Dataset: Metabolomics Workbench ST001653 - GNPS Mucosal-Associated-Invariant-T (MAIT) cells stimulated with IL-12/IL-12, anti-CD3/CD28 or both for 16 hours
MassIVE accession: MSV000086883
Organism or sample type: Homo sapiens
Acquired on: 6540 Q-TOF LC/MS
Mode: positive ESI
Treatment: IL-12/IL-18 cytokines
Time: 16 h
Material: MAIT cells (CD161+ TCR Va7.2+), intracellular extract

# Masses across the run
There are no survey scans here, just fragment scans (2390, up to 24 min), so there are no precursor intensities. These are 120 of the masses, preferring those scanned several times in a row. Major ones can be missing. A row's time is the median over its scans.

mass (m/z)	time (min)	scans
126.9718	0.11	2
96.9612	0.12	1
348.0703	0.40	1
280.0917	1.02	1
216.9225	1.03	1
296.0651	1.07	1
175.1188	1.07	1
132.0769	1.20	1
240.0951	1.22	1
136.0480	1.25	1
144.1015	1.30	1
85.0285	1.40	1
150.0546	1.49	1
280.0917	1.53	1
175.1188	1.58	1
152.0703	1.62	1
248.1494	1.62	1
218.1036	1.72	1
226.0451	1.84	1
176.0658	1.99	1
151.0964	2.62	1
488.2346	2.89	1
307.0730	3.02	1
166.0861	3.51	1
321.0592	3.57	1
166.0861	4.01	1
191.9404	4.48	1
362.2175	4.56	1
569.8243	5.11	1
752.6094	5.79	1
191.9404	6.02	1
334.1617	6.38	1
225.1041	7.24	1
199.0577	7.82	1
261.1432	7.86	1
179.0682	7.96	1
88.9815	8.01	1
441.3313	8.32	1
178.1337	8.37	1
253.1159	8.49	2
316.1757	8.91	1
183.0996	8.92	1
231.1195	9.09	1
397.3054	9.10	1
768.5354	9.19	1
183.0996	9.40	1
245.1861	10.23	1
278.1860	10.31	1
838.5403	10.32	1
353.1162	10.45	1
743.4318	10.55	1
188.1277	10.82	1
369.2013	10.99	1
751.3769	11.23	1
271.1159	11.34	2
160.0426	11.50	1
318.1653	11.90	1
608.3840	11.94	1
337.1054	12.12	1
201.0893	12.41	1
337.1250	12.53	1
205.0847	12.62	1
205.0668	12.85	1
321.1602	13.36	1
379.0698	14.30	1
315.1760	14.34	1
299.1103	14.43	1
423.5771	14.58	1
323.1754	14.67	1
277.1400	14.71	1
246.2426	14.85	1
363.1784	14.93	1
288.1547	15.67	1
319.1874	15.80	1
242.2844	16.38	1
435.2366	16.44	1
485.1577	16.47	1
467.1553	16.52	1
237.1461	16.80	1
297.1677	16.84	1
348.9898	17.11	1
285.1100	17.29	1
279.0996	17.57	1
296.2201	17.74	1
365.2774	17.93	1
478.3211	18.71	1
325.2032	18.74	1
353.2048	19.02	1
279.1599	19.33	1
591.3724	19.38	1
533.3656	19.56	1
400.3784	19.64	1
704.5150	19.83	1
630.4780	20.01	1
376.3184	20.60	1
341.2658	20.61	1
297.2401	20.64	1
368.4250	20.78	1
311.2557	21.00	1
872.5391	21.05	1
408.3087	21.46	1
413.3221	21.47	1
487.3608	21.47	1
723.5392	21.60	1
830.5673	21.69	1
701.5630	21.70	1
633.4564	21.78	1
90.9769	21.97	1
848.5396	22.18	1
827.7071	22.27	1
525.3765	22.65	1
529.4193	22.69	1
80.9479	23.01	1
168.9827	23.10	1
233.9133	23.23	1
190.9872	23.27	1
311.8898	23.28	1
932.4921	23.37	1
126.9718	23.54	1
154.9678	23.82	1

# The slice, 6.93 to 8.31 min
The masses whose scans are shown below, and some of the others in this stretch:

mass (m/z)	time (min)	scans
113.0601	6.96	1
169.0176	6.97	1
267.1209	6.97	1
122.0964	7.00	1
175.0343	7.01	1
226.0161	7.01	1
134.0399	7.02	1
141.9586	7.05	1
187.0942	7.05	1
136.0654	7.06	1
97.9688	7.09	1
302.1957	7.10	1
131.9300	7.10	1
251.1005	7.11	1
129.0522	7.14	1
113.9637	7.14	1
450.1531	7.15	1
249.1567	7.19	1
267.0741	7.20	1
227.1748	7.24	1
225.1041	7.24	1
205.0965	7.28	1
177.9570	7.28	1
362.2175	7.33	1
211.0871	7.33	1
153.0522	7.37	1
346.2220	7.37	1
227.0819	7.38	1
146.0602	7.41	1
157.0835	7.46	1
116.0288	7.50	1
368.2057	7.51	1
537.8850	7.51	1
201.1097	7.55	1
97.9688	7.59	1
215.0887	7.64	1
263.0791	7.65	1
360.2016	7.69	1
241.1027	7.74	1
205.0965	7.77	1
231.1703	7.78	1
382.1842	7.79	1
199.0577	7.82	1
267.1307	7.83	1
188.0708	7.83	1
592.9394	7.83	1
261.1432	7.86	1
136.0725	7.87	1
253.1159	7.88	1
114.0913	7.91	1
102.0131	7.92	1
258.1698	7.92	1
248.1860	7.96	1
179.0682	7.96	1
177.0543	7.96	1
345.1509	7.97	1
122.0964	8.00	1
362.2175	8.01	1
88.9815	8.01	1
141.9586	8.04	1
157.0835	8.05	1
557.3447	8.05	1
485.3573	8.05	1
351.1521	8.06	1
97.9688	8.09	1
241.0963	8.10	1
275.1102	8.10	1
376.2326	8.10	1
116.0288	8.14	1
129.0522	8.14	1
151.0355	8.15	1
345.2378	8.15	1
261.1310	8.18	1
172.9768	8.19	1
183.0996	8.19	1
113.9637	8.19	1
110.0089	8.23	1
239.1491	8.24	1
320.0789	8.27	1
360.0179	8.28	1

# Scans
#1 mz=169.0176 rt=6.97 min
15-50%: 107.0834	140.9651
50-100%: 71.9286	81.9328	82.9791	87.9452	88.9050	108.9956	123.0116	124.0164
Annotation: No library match. No formula scored well. Mass differences fit CH2O2 to 123.0116, C2H4O2 to 108.9956.

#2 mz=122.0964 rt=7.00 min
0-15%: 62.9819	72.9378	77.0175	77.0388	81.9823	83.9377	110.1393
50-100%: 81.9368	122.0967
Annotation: Tentative composition C8H12N+. Some main peaks are unassigned, so the spectrum may be mixed.

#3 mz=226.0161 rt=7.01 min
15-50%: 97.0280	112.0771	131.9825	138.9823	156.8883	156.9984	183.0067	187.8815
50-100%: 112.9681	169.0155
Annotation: Likely inorganic or metal-containing ion. This scan alone may not settle the call.

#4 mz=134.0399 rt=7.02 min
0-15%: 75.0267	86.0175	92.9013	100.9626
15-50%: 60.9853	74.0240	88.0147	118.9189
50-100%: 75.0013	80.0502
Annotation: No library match. No formula scored well.

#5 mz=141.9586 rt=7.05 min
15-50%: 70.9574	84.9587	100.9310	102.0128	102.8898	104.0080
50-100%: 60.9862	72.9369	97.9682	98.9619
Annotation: Likely inorganic or metal-containing ion.

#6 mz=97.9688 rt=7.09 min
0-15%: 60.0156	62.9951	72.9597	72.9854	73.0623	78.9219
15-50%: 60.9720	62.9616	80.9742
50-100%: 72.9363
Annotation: Likely inorganic or metal-containing ion.

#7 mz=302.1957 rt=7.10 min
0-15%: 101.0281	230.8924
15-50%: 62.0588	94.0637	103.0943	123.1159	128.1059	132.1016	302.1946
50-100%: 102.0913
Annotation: C15H28NO5+; most likely C15H27NO5 as [M+H]+. No structure assigned.
Peaks:
  102.0913 C5H12NO+
  123.1159 C9H15+
  128.1059 C7H14NO+
  132.1016 C6H14NO2+
  302.1946 precursor
Candidates for C15H27NO5 [M+H]+, with the chance of each:
  CC1(C)CC(OC(=O)CCC(=O)O)CC(C)(C)N1CCO (29%)
  CCON1C(C)(C)CC(OC(=O)CCC(=O)O)CC1(C)C (6%)
  not listed (65%)

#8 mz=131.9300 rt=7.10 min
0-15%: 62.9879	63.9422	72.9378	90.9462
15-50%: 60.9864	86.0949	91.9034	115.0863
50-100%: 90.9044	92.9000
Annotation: Likely inorganic or metal-containing ion. This scan alone may not settle the call.

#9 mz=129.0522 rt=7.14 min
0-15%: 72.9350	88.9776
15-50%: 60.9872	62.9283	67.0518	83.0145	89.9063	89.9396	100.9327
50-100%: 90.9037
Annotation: Likely inorganic or metal-containing ion. This scan alone may not settle the call.

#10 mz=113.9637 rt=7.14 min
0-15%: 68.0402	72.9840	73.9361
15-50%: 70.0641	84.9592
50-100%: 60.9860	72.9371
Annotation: Likely inorganic or metal-containing ion.

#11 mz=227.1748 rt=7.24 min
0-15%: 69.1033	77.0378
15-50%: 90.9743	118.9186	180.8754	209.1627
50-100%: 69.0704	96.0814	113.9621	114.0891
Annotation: Tentative composition C12H23N2O2+. Some main peaks are unassigned, so the spectrum may be mixed.

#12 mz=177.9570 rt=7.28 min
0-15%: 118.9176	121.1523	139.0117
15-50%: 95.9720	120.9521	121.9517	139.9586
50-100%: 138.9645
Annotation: Likely inorganic or metal-containing ion.

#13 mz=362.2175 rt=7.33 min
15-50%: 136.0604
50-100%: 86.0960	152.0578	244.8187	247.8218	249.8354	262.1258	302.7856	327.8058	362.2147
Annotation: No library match. No formula scored well. Low-mass fragments fit 86.0960 C5H12N+. Commonly read as 86.0960 (leucine or isoleucine immonium), though other structures fit.

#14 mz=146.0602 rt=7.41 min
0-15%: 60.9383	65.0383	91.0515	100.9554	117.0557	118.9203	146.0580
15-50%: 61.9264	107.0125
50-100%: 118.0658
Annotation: Composition C9H8NO+; not identified further.
Peaks:
  65.0383 C5H5+ loss of C4H3NO
  118.0658 C8H8N+ loss of CO

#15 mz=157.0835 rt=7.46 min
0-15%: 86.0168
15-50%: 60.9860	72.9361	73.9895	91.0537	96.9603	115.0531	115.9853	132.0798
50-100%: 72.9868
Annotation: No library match. No formula scored well.

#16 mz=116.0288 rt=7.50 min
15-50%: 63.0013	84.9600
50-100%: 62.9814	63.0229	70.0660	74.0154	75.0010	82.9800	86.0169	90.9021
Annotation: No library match. No formula scored well.

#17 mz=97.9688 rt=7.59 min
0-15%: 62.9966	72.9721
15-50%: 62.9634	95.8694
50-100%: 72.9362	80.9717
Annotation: Likely inorganic or metal-containing ion. This scan alone may not settle the call.

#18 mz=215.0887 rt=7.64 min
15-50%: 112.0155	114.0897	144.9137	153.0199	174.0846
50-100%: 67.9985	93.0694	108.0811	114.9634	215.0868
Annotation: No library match. No formula scored well. Low-mass fragments fit 108.0811 C7H10N+.

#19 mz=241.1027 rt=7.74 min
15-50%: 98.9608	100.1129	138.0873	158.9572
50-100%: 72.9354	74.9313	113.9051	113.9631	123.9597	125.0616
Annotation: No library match. No formula scored well. Low-mass fragments fit 100.1129 C6H14N+.

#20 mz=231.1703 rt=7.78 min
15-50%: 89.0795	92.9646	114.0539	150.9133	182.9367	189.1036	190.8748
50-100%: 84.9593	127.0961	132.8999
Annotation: Tentative composition C11H23N2O3+. This scan alone may not settle the call. Some main peaks are unassigned, so the spectrum may be mixed.

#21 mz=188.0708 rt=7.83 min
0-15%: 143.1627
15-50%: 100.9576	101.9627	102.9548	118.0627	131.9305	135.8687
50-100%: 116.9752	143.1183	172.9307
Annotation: Tentative composition C11H10NO2+. This ion alone may not settle the call. Some main peaks are unassigned, so the spectrum may be mixed.

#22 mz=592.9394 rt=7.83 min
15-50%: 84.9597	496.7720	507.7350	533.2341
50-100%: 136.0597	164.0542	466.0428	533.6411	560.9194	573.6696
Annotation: Likely inorganic or metal-containing ion.

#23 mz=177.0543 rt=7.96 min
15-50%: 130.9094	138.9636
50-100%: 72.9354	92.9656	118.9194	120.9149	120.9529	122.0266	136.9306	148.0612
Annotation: Tentative composition C10H9O3+. This scan alone may not settle the call. Some main peaks are unassigned, so the spectrum may be mixed.

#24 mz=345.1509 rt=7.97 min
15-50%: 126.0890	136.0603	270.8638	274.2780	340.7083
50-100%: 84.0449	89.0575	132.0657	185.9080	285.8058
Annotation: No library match. No formula scored well. Low-mass fragments fit 132.0657 C5H10NO3+, 84.0449 C4H6NO+. Commonly read as 84.0449 (glutamate or glutamine fragment), though other structures fit.

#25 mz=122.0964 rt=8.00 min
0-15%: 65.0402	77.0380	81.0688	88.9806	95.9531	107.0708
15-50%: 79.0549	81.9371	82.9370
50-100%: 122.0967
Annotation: Composition C8H12N+; not identified further.

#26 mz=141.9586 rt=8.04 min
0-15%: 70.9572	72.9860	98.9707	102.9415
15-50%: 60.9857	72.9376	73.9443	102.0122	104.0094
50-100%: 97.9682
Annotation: Likely inorganic or metal-containing ion.

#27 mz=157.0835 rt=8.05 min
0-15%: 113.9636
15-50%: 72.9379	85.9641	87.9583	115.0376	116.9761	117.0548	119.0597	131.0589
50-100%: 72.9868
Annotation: Likely inorganic or metal-containing ion. This scan alone may not settle the call.

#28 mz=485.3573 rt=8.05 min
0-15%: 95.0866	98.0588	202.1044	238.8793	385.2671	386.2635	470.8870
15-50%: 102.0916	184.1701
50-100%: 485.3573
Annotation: C26H49N2O6+; most likely C26H48N2O6 as [M+H]+. No structure assigned. This scan alone may not settle the call.
Peaks:
  102.0916 C5H12NO+
  184.1701 C11H22NO+
  385.2671 C20H37N2O5+
  485.3573 precursor
Candidates for C26H48N2O6 [M+H]+, with the chance of each:
  CC1(C)CC(OC(=O)CCC(=O)OC2CC(C)(C)N(CCO)C(C)(C)C2)CC(C)(C)N1CCO (24%)
  CCON1C(C)(C)CC(OC(=O)CCC(=O)OC2CC(C)(C)N(OCC)C(C)(C)C2)CC1(C)C (11%)
  CC(O)N1C(C)(C)CC(OC(=O)CCC(=O)OC2CC(C)(C)N(C(C)O)C(C)(C)C2)CC1(C)C (11%)
  not listed (54%)

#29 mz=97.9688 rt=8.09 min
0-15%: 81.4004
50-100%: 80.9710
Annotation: Likely inorganic or metal-containing ion. This scan alone may not settle the call.

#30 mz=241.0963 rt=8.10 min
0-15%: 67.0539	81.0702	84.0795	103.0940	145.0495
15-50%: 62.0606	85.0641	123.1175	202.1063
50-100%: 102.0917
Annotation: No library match. No formula scored well. Low-mass fragments fit 102.0917 C5H12NO+, 81.0702 C6H9+, 67.0539 C5H7+, 62.0606 C2H8NO+.

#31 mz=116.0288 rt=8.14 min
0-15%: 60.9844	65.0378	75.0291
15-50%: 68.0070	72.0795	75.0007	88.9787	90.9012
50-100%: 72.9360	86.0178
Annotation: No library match. No formula scored well. Mass differences fit CH2O to 86.0178.

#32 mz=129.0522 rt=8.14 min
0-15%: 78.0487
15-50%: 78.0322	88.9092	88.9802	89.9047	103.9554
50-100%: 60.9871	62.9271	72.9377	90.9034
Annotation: Likely inorganic or metal-containing ion. This scan alone may not settle the call.

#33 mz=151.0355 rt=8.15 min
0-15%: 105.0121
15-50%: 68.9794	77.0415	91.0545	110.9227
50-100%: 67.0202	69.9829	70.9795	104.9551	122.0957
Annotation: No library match. No formula scored well.

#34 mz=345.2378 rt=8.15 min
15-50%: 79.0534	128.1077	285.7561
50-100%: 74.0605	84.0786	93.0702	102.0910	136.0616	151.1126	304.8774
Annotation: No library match. No formula scored well. Low-mass fragments fit 128.1077 C7H14NO+, 93.0702 C7H9+, 79.0534 C6H7+, 74.0605 C3H8NO+.

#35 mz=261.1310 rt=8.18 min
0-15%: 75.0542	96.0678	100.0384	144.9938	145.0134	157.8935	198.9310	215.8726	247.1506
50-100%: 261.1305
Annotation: Tentative composition C10H22NaO6+. This ion alone may not settle the call.

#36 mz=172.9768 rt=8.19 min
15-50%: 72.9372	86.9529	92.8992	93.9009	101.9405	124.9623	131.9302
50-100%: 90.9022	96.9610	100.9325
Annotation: Likely inorganic or metal-containing ion.

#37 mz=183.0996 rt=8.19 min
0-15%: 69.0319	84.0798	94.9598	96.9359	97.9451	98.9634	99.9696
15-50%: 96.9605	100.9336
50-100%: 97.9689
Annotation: Likely inorganic or metal-containing ion.

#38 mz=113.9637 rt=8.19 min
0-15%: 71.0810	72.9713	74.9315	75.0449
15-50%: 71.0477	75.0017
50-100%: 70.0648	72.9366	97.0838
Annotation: Likely inorganic or metal-containing ion. This scan alone may not settle the call.

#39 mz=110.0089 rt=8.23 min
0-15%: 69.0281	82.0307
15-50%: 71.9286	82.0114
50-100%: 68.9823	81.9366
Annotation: Likely inorganic or metal-containing ion. This scan alone may not settle the call.

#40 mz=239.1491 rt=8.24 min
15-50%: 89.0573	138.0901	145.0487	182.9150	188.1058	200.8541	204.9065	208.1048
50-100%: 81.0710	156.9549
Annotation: Tentative composition C10H23O6+. This scan alone may not settle the call. Some main peaks are unassigned, so the spectrum may be mixed.

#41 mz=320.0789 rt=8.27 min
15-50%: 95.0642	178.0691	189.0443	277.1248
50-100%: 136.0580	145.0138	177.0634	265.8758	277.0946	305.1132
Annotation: Composition C11H15N5NaO3S+; not identified further. This ion alone may not settle the call.

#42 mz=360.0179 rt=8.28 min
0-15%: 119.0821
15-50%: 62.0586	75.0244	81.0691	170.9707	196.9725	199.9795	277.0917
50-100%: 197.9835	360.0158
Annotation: C14H12ClN3NaO3S+; most likely C14H12ClN3O3S as [M+Na]+. No structure assigned. This scan alone may not settle the call.
Peaks:
  81.0691 C6H9+
  196.9725 C5H3ClN2NaO3+
  360.0158 precursor
Candidates for C14H12ClN3O3S [M+Na]+, with the chance of each:
  Fenquizone, NS(=O)(=O)c1cc2c(cc1Cl)NC(c1ccccc1)NC2=O (39%)
  not listed (61%)

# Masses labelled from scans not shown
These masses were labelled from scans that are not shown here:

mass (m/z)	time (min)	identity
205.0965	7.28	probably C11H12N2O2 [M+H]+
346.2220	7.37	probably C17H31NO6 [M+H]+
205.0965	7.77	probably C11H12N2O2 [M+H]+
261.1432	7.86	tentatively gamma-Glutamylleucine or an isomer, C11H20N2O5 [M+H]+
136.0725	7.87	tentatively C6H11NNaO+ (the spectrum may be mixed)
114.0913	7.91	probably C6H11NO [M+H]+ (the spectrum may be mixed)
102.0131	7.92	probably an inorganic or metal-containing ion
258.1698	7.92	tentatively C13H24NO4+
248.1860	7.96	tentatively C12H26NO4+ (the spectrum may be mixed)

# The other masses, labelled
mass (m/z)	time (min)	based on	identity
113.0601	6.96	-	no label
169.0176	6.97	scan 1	no label
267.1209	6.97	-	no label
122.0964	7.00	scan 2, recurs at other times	tentatively C8H12N+ (the spectrum may be mixed) (perhaps background, or a peak's tail)
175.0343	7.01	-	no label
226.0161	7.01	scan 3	probably an inorganic or metal-containing ion
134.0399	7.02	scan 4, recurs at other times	no label (perhaps background, or a peak's tail)
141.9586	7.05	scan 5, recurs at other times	probably an inorganic or metal-containing ion (perhaps background, or a peak's tail)
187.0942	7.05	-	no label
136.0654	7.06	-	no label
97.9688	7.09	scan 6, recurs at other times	probably an inorganic or metal-containing ion (perhaps background, or a peak's tail)
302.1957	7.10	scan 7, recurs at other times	probably C15H27NO5 [M+H]+ (perhaps background, or a peak's tail)
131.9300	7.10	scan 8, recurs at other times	probably an inorganic or metal-containing ion (perhaps background, or a peak's tail)
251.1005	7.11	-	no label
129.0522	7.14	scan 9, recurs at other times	probably an inorganic or metal-containing ion (perhaps background, or a peak's tail)
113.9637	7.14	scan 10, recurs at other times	probably an inorganic or metal-containing ion (perhaps background, or a peak's tail)
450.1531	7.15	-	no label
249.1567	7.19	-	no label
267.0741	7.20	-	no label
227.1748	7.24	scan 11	tentatively C12H23N2O2+ (the spectrum may be mixed)
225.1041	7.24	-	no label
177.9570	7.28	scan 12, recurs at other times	probably an inorganic or metal-containing ion (perhaps background, or a peak's tail)
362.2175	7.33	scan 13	no label
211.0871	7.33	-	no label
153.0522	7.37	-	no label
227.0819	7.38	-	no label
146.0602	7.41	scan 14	C9H8NO+
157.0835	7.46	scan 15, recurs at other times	no label (perhaps background, or a peak's tail)
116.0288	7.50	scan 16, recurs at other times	no label (perhaps background, or a peak's tail)
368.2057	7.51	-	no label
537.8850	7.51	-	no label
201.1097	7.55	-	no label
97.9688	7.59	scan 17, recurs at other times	probably an inorganic or metal-containing ion (perhaps background, or a peak's tail)
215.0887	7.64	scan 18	no label
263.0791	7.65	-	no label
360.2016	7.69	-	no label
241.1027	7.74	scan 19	no label
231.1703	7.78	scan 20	tentatively C11H23N2O3+ (the spectrum may be mixed)
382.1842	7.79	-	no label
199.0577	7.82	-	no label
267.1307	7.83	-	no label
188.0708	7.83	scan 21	tentatively C11H10NO2+ (the spectrum may be mixed)
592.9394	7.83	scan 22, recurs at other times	probably an inorganic or metal-containing ion (perhaps background, or a peak's tail)
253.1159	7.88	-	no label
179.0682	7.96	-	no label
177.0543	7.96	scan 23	tentatively C10H9O3+ (the spectrum may be mixed)
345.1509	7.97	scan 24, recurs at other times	no label (perhaps background, or a peak's tail)
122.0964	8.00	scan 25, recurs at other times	probably C8H12N+ (perhaps background, or a peak's tail)
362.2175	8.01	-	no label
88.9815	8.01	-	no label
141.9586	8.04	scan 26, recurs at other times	probably an inorganic or metal-containing ion (perhaps background, or a peak's tail)
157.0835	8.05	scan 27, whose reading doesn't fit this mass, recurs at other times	no label (perhaps background, or a peak's tail)
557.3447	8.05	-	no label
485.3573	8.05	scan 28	probably C26H48N2O6 [M+H]+
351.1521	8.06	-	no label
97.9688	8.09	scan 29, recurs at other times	probably an inorganic or metal-containing ion (perhaps background, or a peak's tail)
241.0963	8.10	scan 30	no label
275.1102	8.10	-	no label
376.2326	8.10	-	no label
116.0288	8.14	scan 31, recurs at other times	no label (perhaps background, or a peak's tail)
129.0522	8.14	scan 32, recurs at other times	probably an inorganic or metal-containing ion (perhaps background, or a peak's tail)
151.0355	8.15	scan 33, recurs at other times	no label (perhaps background, or a peak's tail)
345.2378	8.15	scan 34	no label
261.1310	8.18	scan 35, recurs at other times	tentatively C10H22NaO6+ (perhaps background, or a peak's tail)
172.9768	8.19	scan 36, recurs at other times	probably an inorganic or metal-containing ion (perhaps background, or a peak's tail)
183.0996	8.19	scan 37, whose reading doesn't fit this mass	no label
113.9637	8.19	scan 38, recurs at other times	probably an inorganic or metal-containing ion (perhaps background, or a peak's tail)
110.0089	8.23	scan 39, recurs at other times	probably an inorganic or metal-containing ion (perhaps background, or a peak's tail)
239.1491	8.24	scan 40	tentatively C10H23O6+ (the spectrum may be mixed)
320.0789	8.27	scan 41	probably C11H15N5NaO3S+
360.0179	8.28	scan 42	probably C14H12ClN3O3S [M+Na]+